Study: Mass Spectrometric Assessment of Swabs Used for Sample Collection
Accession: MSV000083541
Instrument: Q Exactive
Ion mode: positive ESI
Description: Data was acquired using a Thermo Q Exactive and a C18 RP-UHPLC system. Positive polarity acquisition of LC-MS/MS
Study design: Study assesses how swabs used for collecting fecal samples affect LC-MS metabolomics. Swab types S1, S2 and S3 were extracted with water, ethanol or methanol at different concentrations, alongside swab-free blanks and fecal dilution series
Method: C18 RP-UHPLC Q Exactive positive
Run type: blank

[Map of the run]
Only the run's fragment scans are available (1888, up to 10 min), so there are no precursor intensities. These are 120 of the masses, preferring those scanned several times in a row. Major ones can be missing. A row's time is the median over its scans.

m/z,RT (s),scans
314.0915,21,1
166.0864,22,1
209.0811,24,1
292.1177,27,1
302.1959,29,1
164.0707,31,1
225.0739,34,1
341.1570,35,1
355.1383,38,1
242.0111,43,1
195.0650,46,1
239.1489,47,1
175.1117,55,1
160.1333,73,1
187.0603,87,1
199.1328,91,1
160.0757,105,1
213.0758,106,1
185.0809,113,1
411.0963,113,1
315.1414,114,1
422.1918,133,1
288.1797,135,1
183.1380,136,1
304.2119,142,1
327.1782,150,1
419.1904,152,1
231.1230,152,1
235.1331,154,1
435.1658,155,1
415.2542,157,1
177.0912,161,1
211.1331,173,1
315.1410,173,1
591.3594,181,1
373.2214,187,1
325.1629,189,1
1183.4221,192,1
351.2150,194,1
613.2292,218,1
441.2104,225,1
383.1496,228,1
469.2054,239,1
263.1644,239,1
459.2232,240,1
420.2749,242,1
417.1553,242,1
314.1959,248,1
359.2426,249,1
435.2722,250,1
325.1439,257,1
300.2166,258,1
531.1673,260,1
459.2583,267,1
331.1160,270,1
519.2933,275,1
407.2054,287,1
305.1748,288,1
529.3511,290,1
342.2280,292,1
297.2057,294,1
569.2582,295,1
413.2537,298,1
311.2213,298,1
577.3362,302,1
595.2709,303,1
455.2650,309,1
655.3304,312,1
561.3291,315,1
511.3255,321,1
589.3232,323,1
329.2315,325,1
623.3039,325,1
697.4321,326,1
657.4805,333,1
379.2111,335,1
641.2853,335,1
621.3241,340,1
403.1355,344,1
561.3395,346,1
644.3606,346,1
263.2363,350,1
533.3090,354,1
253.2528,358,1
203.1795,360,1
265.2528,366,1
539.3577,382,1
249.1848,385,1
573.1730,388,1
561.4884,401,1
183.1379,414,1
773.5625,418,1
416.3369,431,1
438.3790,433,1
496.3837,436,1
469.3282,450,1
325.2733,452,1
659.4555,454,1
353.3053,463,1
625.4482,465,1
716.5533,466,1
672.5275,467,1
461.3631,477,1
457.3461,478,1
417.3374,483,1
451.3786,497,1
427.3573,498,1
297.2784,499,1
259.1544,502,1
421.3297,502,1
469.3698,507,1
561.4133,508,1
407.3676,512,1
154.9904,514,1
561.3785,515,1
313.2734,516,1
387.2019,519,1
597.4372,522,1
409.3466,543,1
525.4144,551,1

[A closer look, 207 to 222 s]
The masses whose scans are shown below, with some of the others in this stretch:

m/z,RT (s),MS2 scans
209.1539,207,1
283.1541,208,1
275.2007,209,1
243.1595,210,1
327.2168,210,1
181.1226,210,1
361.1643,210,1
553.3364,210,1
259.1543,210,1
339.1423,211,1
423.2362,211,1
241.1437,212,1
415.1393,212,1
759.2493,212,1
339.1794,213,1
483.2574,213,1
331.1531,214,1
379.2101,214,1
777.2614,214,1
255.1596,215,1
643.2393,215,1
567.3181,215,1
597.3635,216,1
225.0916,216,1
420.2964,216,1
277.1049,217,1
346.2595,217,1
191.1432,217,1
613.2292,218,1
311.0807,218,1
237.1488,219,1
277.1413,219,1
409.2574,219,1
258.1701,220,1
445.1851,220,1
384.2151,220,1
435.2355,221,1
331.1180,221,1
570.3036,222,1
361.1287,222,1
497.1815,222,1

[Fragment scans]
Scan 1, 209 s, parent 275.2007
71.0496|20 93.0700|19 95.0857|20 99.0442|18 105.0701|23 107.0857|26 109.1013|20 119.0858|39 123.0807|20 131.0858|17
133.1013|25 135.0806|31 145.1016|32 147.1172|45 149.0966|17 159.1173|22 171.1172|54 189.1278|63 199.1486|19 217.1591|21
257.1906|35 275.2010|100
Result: The ion is C18H27O2+.
Annotated peaks: 275.2010 C18H27O2+ (precursor); 257.1906 C18H25O+ loss of H2O; 217.1591 C15H21O+ loss of C3H6O; 199.1486 C15H19+ loss of C3H8O2; 189.1278 C13H17O+ loss of C5H10O; 171.1172 C13H15+; 159.1173 C12H15+; 149.0966 C10H13O+; 147.1172 C11H15+; 145.1016 C11H13+; 131.0858 C10H11+; 119.0858 C9H11+; 109.1013 C8H13+; 107.0857 C8H11+; 105.0701 C8H9+; 99.0442 C5H7O2+; 95.0857 C7H11+; 93.0700 C7H9+; 71.0496 C4H7O+

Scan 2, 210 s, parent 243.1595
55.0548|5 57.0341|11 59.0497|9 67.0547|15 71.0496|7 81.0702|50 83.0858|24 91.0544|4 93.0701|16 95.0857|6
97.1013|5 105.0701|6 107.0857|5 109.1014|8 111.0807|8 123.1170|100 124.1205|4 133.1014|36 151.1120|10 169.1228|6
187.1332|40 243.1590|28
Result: Ion C13H23O4+, likely [M+H]+ of C13H22O4; structure open.
Annotated peaks: 243.1590 C13H23O4+ (precursor); 187.1332 C10H19O3+ loss of C3H4O; 169.1228 C10H17O2+ loss of C3H6O2; 151.1120 C10H15O+ loss of C3H8O3; 123.1170 C9H15+; 111.0807 C7H11O+; 109.1014 C8H13+; 107.0857 C8H11+; 105.0701 C8H9+; 97.1013 C7H13+; 95.0857 C7H11+; 93.0701 C7H9+; 91.0544 C7H7+; 83.0858 C6H11+; 81.0702 C6H9+; 71.0496 C4H7O+; 67.0547 C5H7+; 59.0497 C3H7O+; 57.0341 C3H5O+; 55.0548 C4H7+

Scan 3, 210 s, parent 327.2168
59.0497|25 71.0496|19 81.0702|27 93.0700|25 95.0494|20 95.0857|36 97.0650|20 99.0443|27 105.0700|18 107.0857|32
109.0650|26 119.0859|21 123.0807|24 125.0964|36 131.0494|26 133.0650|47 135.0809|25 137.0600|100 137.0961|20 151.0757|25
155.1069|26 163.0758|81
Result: Tentative composition C18H31O5+.
Annotated peaks: 163.0758 C10H11O2+; 155.1069 C9H15O2+; 151.0757 C9H11O2+; 137.0961 C9H13O+; 137.0600 C8H9O2+; 133.0650 C9H9O+; 131.0494 C9H7O+; 119.0859 C9H11+; 109.0650 C7H9O+; 107.0857 C8H11+; 105.0700 C8H9+; 99.0443 C5H7O2+; 97.0650 C6H9O+; 95.0857 C7H11+; 95.0494 C6H7O+; 93.0700 C7H9+; 81.0702 C6H9+; 71.0496 C4H7O+; 59.0497 C3H7O+
Structure candidates, most likely first: 0.38 Antibiotic A 121, C=CC(C)(C)C1(C)OC=CC1(C)CC(=O)C(O)C(OC)C(C)O as [M+H]+; 0.04 FA 18:2+4O, CCC(O)C1CC(O)C(C=CC(O)CCCCCCCC(=O)O)O1 as [M+H-H2O]+; 0.58 none of these

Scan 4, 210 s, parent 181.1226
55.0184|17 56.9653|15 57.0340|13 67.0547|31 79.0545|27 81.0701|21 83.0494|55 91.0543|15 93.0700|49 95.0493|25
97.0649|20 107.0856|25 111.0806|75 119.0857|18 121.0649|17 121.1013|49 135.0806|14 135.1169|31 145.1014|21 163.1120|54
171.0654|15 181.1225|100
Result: The ion is C11H17O2+.
Annotated peaks: 181.1225 C11H17O2+ (precursor); 163.1120 C11H15O+ loss of H2O; 145.1014 C11H13+ loss of 2 H2O; 135.1169 C10H15+ loss of CH2O2; 121.0649 C8H9O+ loss of C3H8O; 119.0857 C9H11+ loss of C2H6O2; 111.0806 C7H11O+ loss of C4H6O; 107.0856 C8H11+ loss of C3H6O2; 97.0649 C6H9O+ loss of C5H8O; 95.0493 C6H7O+ loss of C5H10O; 93.0700 C7H9+ loss of C4H8O2; 91.0543 C7H7+ loss of C4H10O2; 83.0494 C5H7O+ loss of C6H10O; 81.0701 C6H9+; 79.0545 C6H7+; 67.0547 C5H7+; 57.0340 C3H5O+; 55.0184 C3H3O+

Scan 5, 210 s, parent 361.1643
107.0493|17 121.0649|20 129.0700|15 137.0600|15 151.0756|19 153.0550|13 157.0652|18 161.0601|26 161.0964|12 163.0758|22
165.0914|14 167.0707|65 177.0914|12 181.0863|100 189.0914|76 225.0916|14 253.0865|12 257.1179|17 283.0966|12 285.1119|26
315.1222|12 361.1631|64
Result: The ion is C20H25O6+.
Annotated peaks: 361.1631 C20H25O6+ (precursor); 315.1222 C18H19O5+ loss of C2H6O; 285.1119 C17H17O4+ loss of C3H8O2; 283.0966 C17H15O4+; 257.1179 C16H17O3+; 225.0916 C15H13O2+; 189.0914 C12H13O2+; 181.0863 C10H13O3+; 177.0914 C11H13O2+; 167.0707 C9H11O3+; 165.0914 C10H13O2+; 163.0758 C10H11O2+; 161.0964 C11H13O+; 161.0601 C10H9O2+; 157.0652 C11H9O+; 153.0550 C8H9O3+; 151.0756 C9H11O2+; 137.0600 C8H9O2+; 129.0700 C10H9+; 121.0649 C8H9O+; 107.0493 C7H7O+

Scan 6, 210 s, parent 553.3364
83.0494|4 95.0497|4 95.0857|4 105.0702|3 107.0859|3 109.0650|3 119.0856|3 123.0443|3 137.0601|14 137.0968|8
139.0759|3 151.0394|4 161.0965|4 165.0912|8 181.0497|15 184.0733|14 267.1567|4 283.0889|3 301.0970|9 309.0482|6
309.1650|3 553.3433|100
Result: Low-mass fragments fit 137.0968 C9H13O+, 123.0443 C7H7O2+, 119.0856 C9H11+, 109.0650 C7H9O+, 107.0859 C8H11+, 105.0702 C8H9+, 95.0857 C7H11+, 95.0497 C6H7O+, 83.0494 C5H7O+.

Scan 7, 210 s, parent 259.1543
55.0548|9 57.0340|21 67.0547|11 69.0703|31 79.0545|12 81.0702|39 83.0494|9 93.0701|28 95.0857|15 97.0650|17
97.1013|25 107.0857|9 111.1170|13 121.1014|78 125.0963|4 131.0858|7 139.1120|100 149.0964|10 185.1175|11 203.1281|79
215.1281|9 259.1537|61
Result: Tentative composition C13H23O5+.
Annotated peaks: 259.1537 C13H23O5+ (precursor); 215.1281 C11H19O4+ loss of C2H4O; 203.1281 C10H19O4+ loss of C3H4O; 185.1175 C10H17O3+ loss of C3H6O2; 149.0964 C10H13O+; 139.1120 C9H15O+; 131.0858 C10H11+; 111.1170 C8H15+; 107.0857 C8H11+; 97.1013 C7H13+; 97.0650 C6H9O+; 95.0857 C7H11+; 93.0701 C7H9+; 83.0494 C5H7O+; 81.0702 C6H9+; 79.0545 C6H7+; 69.0703 C5H9+; 67.0547 C5H7+; 57.0340 C3H5O+; 55.0548 C4H7+
Structure candidates for C13H22O5 [M+H]+, most likely first: 0.25 10-(oxiran-2-ylmethoxy)-10-oxodecanoic acid, O=C(O)CCCCCCCCC(=O)OCC1CO1; 0.75 none of these

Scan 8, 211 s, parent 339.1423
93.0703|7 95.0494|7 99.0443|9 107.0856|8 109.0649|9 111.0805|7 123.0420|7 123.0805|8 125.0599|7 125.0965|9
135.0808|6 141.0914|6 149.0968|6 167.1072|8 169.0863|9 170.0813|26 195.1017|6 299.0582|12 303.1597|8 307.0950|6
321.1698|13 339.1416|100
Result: Low-mass fragments fit 149.0968 C10H13O+, 141.0914 C8H13O2+, 125.0599 C7H9O2+, 109.0649 C7H9O+, 107.0856 C8H11+, 99.0443 C5H7O2+, 95.0494 C6H7O+, 93.0703 C7H9+.

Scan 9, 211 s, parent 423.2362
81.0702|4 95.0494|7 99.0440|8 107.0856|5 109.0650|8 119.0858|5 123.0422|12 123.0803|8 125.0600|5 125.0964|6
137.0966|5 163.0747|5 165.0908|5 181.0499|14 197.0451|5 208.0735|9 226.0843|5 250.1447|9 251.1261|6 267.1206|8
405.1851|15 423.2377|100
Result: Low-mass fragments fit 137.0966 C9H13O+, 125.0600 C7H9O2+, 119.0858 C9H11+, 109.0650 C7H9O+, 107.0856 C8H11+, 95.0494 C6H7O+, 81.0702 C6H9+.

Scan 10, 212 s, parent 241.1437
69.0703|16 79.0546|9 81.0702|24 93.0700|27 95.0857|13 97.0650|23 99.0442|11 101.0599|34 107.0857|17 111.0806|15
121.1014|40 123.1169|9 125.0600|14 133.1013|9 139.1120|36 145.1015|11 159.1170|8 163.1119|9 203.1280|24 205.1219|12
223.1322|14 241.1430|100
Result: The ion is C13H21O4+.
Annotated peaks: 241.1430 C13H21O4+ (precursor); 223.1322 C13H19O3+ loss of H2O; 205.1219 C13H17O2+ loss of 2 H2O; 203.1280 C10H19O4+ loss of C3H2; 163.1119 C11H15O+ loss of C2H6O3; 159.1170 C12H15+; 145.1015 C11H13+; 139.1120 C9H15O+; 125.0600 C7H9O2+; 123.1169 C9H15+; 111.0806 C7H11O+; 107.0857 C8H11+; 101.0599 C5H9O2+; 99.0442 C5H7O2+; 97.0650 C6H9O+; 95.0857 C7H11+; 93.0700 C7H9+; 81.0702 C6H9+; 79.0546 C6H7+; 69.0703 C5H9+
Structure candidates for C13H20O4 [M+H]+, most likely first: 0.12 C#CCOC(=O)CCCCCCCCC(=O)O (in silico); 0.88 none of these

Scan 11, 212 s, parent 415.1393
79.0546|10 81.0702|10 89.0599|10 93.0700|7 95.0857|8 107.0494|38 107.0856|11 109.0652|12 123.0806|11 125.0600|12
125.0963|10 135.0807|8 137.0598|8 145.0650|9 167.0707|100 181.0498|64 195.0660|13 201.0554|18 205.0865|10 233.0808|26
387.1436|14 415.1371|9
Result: The ion is C22H23O8+.
Annotated peaks: 415.1371 C22H23O8+ (precursor); 387.1436 C21H23O7+ loss of CO; 233.0808 C13H13O4+; 205.0865 C12H13O3+; 201.0554 C12H9O3+; 195.0660 C10H11O4+; 181.0498 C9H9O4+; 167.0707 C9H11O3+; 145.0650 C10H9O+; 137.0598 C8H9O2+; 125.0600 C7H9O2+; 109.0652 C7H9O+; 107.0856 C8H11+; 107.0494 C7H7O+; 95.0857 C7H11+; 93.0700 C7H9+; 89.0599 C4H9O2+; 81.0702 C6H9+; 79.0546 C6H7+
Structure candidates, most likely first: 0.19 COc1cc(C=C(C=O)C(C=O)=Cc2cc(OC)c(O)c(OC)c2)cc(OC)c1O as [M+H]+; 0.07 C=C(C(=O)c1cc(OC)c(O)c(OC)c1)C(CO)C(=O)c1cc(OC)c(O)c(OC)c1 as [M+H-H2O]+; 0.04 COc1cc(C2OC(=O)C3C(c4cc(OC)c(O)c(OC)c4)OCC23)cc(OC)c1O as [M+H-H2O]+ (in silico); 0.70 none of these

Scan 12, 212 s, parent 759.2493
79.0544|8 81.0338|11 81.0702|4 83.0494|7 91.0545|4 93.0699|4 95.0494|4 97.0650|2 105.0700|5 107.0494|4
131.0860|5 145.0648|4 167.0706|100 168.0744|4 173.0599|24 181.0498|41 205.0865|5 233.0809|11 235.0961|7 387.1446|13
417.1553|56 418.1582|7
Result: Tentative composition C37H43O17+. This ion alone may not settle the call.
Annotated peaks: 417.1553 C22H25O8+; 387.1446 C21H23O7+; 235.0961 C13H15O4+; 233.0809 C13H13O4+; 205.0865 C12H13O3+; 181.0498 C9H9O4+; 173.0599 C11H9O2+; 167.0706 C9H11O3+; 131.0860 C10H11+; 105.0700 C8H9+; 95.0494 C6H7O+; 93.0699 C7H9+; 83.0494 C5H7O+; 81.0338 C5H5O+; 79.0544 C6H7+

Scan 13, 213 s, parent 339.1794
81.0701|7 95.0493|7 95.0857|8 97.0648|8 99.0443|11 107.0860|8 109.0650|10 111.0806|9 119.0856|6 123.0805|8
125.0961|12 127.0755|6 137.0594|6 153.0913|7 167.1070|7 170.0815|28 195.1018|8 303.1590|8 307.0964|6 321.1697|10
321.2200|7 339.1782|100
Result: Mass differences fit H2O to 321.1697, 2 H2O to 303.1590. Low-mass fragments fit 119.0856 C9H11+, 111.0806 C7H11O+, 109.0650 C7H9O+, 107.0860 C8H11+, 99.0443 C5H7O2+, 95.0857 C7H11+, 95.0493 C6H7O+, 81.0701 C6H9+.

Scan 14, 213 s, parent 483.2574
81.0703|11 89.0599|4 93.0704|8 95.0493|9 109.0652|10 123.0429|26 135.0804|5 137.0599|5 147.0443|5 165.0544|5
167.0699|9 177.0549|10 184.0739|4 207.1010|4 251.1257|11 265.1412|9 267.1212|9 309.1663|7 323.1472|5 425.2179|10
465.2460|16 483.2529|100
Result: Mass differences fit H2O to 465.2460. Low-mass fragments fit 109.0652 C7H9O+, 95.0493 C6H7O+, 93.0704 C7H9+, 89.0599 C4H9O2+, 81.0703 C6H9+. Often a marker: 89.0599 (polyethylene glycol unit); isomers are possible.

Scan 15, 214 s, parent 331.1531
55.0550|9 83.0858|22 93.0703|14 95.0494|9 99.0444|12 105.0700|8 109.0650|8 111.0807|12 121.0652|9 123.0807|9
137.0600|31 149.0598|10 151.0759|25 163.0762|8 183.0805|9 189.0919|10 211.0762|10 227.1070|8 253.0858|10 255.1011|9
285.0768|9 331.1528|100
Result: Ion C19H23O5+, likely [M+H]+ of C19H22O5; structure open.
Annotated peaks: 331.1528 C19H23O5+ (precursor); 255.1011 C16H15O3+ loss of C3H8O2; 253.0858 C16H13O3+; 227.1070 C15H15O2+; 211.0762 C14H11O2+; 189.0919 C12H13O2+; 183.0805 C13H11O+; 163.0762 C10H11O2+; 151.0759 C9H11O2+; 149.0598 C9H9O2+; 137.0600 C8H9O2+; 121.0652 C8H9O+; 111.0807 C7H11O+; 109.0650 C7H9O+; 105.0700 C8H9+; 99.0444 C5H7O2+; 95.0494 C6H7O+; 93.0703 C7H9+; 83.0858 C6H11+; 55.0550 C4H7+

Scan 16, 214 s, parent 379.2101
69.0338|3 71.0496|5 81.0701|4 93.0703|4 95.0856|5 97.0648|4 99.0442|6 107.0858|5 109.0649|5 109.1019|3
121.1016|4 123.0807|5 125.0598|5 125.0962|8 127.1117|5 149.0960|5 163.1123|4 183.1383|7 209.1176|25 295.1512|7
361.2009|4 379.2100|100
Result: Tentative composition C19H32NaO6+. This ion alone may not settle the call.
Annotated peaks: 379.2100 C19H32NaO6+ (precursor); 361.2009 C19H30NaO5+ loss of H2O; 295.1512 C14H24NaO5+ loss of C5H8O; 209.1176 C12H17O3+; 183.1383 C11H19O2+; 163.1123 C11H15O+; 149.0960 C10H13O+; 127.1117 C8H15O+; 125.0598 C7H9O2+; 109.1019 C8H13+; 109.0649 C7H9O+; 107.0858 C8H11+; 99.0442 C5H7O2+; 97.0648 C6H9O+; 95.0856 C7H11+; 93.0703 C7H9+; 81.0701 C6H9+; 71.0496 C4H7O+; 69.0338 C4H5O+

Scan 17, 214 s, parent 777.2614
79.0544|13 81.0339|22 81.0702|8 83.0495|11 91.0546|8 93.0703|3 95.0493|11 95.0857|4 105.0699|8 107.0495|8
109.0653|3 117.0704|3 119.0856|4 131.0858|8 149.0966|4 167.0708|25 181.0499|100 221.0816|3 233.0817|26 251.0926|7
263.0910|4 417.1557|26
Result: Ion C37H45O18+, likely [M+H]+ of C37H44O18; structure open.
Annotated peaks: 417.1557 C22H25O8+; 263.0910 C14H15O5+; 251.0926 C13H15O5+; 233.0817 C13H13O4+; 181.0499 C9H9O4+; 167.0708 C9H11O3+; 131.0858 C10H11+; 107.0495 C7H7O+; 105.0699 C8H9+; 95.0857 C7H11+; 95.0493 C6H7O+; 91.0546 C7H7+; 83.0495 C5H7O+; 81.0702 C6H9+; 81.0339 C5H5O+; 79.0544 C6H7+

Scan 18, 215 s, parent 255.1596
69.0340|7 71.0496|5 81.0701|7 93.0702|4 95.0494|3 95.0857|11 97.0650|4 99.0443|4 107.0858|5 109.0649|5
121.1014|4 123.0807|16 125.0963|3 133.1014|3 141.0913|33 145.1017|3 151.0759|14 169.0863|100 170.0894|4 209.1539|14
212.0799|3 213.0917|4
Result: The ion is C14H23O4+.
Annotated peaks: 209.1539 C13H21O2+ loss of CH2O2; 169.0863 C9H13O3+ loss of C5H10O; 151.0759 C9H11O2+; 141.0913 C8H13O2+; 109.0649 C7H9O+; 107.0858 C8H11+; 95.0857 C7H11+; 93.0702 C7H9+; 81.0701 C6H9+; 71.0496 C4H7O+; 69.0340 C4H5O+

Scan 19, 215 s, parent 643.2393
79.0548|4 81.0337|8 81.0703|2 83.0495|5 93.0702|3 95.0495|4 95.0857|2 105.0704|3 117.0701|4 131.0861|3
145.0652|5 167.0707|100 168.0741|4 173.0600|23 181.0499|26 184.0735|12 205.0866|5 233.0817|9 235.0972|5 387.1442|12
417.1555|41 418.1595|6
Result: Ion C33H39O13+, likely [M+H]+ of C33H38O13; structure open. Class: Furanoid lignans.
Annotated peaks: 417.1555 C22H25O8+; 387.1442 C21H23O7+; 235.0972 C13H15O4+; 233.0817 C13H13O4+; 205.0866 C12H13O3+; 181.0499 C9H9O4+; 173.0600 C11H9O2+; 167.0707 C9H11O3+; 145.0652 C10H9O+; 95.0495 C6H7O+; 83.0495 C5H7O+; 81.0337 C5H5O+; 79.0548 C6H7+

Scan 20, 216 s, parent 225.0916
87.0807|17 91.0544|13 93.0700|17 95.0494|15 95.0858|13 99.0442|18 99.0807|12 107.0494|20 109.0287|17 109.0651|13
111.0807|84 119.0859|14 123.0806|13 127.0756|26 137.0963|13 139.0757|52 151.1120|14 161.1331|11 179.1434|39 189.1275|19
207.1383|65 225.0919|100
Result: Ion C15H13O2+, likely [M+H]+ of C15H12O2; structure open.

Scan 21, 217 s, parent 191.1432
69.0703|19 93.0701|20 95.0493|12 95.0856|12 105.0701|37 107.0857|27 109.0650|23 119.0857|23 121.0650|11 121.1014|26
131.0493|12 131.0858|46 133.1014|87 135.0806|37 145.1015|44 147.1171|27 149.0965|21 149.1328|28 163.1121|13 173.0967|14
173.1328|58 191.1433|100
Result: The ion is C13H19O+.
Annotated peaks: 191.1433 C13H19O+ (precursor); 173.1328 C13H17+ loss of H2O; 163.1121 C11H15O+ loss of C2H4; 149.1328 C11H17+ loss of C2H2O; 149.0965 C10H13O+ loss of C3H6; 147.1171 C11H15+ loss of C2H4O; 145.1015 C11H13+ loss of C2H6O; 131.0858 C10H11+ loss of C3H8O; 121.0650 C8H9O+ loss of C5H10; 119.0857 C9H11+ loss of C4H8O; 109.0650 C7H9O+ loss of C6H10; 107.0857 C8H11+ loss of C5H8O; 105.0701 C8H9+ loss of C5H10O; 95.0856 C7H11+ loss of C6H8O; 95.0493 C6H7O+ loss of C7H12; 93.0701 C7H9+ loss of C6H10O; 69.0703 C5H9+

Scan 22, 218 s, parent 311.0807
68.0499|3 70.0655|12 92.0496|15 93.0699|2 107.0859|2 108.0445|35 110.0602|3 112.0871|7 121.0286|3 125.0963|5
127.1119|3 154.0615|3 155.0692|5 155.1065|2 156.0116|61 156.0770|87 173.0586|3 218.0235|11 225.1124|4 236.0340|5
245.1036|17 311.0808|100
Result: Level 3: C12H14N4O4S | [M+H]+ | Sulfadimethoxine or isomer | COc1cc(NS(=O)(=O)c2ccc(N)cc2)nc(OC)n1 Could also be Sulfadoxine (COc1ncnc(NS(=O)(=O)c2ccc(N)cc2)c1OC). Compound class: Benzenoids / Benzene and substituted derivatives.
Annotated peaks: 311.0808 C12H15N4O4S+ (precursor); 245.1036 C12H13N4O2+ loss of H2O2S; 218.0235 C6H8N3O4S+ loss of C6H7N; 156.0770 C6H10N3O2+; 156.0116 C6H6NO2S+; 154.0615 C6H8N3O2+; 110.0602 C6H8NO+; 108.0445 C6H6NO+; 92.0496 C6H6N+

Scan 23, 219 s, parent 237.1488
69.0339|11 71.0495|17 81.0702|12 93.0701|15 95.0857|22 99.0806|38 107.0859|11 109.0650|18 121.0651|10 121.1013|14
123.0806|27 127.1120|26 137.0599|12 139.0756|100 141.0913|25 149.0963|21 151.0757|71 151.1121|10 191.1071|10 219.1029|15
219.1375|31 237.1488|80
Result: The ion is C14H21O3+.
Annotated peaks: 237.1488 C14H21O3+ (precursor); 219.1375 C14H19O2+ loss of H2O; 191.1071 C12H15O2+ loss of C2H6O; 151.1121 C10H15O+ loss of C4H6O2; 151.0757 C9H11O2+ loss of C5H10O; 149.0963 C10H13O+ loss of C4H8O2; 141.0913 C8H13O2+ loss of C6H8O; 139.0756 C8H11O2+ loss of C6H10O; 137.0599 C8H9O2+; 127.1120 C8H15O+; 121.0651 C8H9O+; 109.0650 C7H9O+; 107.0859 C8H11+; 99.0806 C6H11O+; 95.0857 C7H11+; 93.0701 C7H9+; 81.0702 C6H9+; 71.0495 C4H7O+; 69.0339 C4H5O+

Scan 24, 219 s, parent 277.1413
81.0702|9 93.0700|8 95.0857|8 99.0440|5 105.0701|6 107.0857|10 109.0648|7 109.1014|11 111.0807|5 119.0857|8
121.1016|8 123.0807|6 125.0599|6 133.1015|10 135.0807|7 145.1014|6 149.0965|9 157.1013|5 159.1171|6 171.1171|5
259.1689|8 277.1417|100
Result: The ion is C14H22NaO4+. This ion alone may not settle the call.
Annotated peaks: 277.1417 C14H22NaO4+ (precursor); 171.1171 C13H15+; 159.1171 C12H15+; 157.1013 C12H13+; 149.0965 C10H13O+; 145.1014 C11H13+; 125.0599 C7H9O2+; 119.0857 C9H11+; 111.0807 C7H11O+; 109.1014 C8H13+; 109.0648 C7H9O+; 107.0857 C8H11+; 105.0701 C8H9+; 99.0440 C5H7O2+; 95.0857 C7H11+; 93.0700 C7H9+; 81.0702 C6H9+

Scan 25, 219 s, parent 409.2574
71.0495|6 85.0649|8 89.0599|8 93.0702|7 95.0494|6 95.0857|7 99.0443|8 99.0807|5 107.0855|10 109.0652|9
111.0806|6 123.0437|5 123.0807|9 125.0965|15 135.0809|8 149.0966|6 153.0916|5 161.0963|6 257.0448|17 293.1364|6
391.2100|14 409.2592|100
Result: Tentative composition C23H37O6+.
Annotated peaks: 409.2592 C23H37O6+ (precursor); 161.0963 C11H13O+; 153.0916 C9H13O2+; 149.0966 C10H13O+; 123.0437 C7H7O2+; 111.0806 C7H11O+; 109.0652 C7H9O+; 107.0855 C8H11+; 99.0807 C6H11O+; 99.0443 C5H7O2+; 95.0857 C7H11+; 95.0494 C6H7O+; 93.0702 C7H9+; 85.0649 C5H9O+; 71.0495 C4H7O+

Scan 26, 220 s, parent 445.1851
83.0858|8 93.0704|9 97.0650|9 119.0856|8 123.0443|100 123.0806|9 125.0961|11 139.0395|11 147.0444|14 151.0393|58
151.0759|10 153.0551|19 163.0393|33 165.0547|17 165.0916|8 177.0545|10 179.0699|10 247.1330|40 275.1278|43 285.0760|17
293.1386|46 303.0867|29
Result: The ion is C24H29O8+.
Annotated peaks: 303.0867 C16H15O6+; 293.1386 C16H21O5+; 285.0760 C16H13O5+; 275.1278 C16H19O4+; 247.1330 C15H19O3+; 179.0699 C10H11O3+; 177.0545 C10H9O3+; 165.0916 C10H13O2+; 165.0547 C9H9O3+; 163.0393 C9H7O3+; 153.0551 C8H9O3+; 151.0759 C9H11O2+; 151.0393 C8H7O3+; 147.0444 C9H7O2+; 139.0395 C7H7O3+; 123.0443 C7H7O2+; 119.0856 C9H11+; 97.0650 C6H9O+; 93.0704 C7H9+; 83.0858 C6H11+

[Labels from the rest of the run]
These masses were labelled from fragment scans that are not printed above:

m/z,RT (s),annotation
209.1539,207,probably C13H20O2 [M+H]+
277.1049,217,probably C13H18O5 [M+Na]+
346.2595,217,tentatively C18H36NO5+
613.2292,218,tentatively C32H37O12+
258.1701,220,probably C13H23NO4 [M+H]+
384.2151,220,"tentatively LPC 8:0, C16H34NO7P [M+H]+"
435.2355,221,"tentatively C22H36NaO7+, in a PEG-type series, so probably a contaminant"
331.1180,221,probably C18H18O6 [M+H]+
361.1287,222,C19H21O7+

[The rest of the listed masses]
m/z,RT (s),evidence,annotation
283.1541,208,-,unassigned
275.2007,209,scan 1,C18H27O2+
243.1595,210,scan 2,probably C13H22O4 [M+H]+
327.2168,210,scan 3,tentatively C18H31O5+
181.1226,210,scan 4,C11H17O2+
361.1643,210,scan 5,C20H25O6+
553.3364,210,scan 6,unassigned
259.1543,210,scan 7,tentatively C13H23O5+
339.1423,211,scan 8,unassigned
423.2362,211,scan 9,unassigned
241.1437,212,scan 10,C13H21O4+
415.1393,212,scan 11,C22H23O8+
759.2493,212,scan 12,tentatively C37H43O17+
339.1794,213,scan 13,unassigned
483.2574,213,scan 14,unassigned
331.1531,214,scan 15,probably C19H22O5 [M+H]+
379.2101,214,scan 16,tentatively C19H32NaO6+
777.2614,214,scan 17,probably C37H44O18 [M+H]+
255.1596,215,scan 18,C14H23O4+
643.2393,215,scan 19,probably C33H38O13 [M+H]+
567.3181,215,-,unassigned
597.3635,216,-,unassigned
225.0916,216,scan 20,probably C15H12O2 [M+H]+
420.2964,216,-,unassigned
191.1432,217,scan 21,C13H19O+
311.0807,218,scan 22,"tentatively Sulfadimethoxine or an isomer, C12H14N4O4S [M+H]+, often an added standard"
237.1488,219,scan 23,C14H21O3+
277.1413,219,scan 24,probably C14H22NaO4+
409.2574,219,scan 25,tentatively C23H37O6+
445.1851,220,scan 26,C24H29O8+
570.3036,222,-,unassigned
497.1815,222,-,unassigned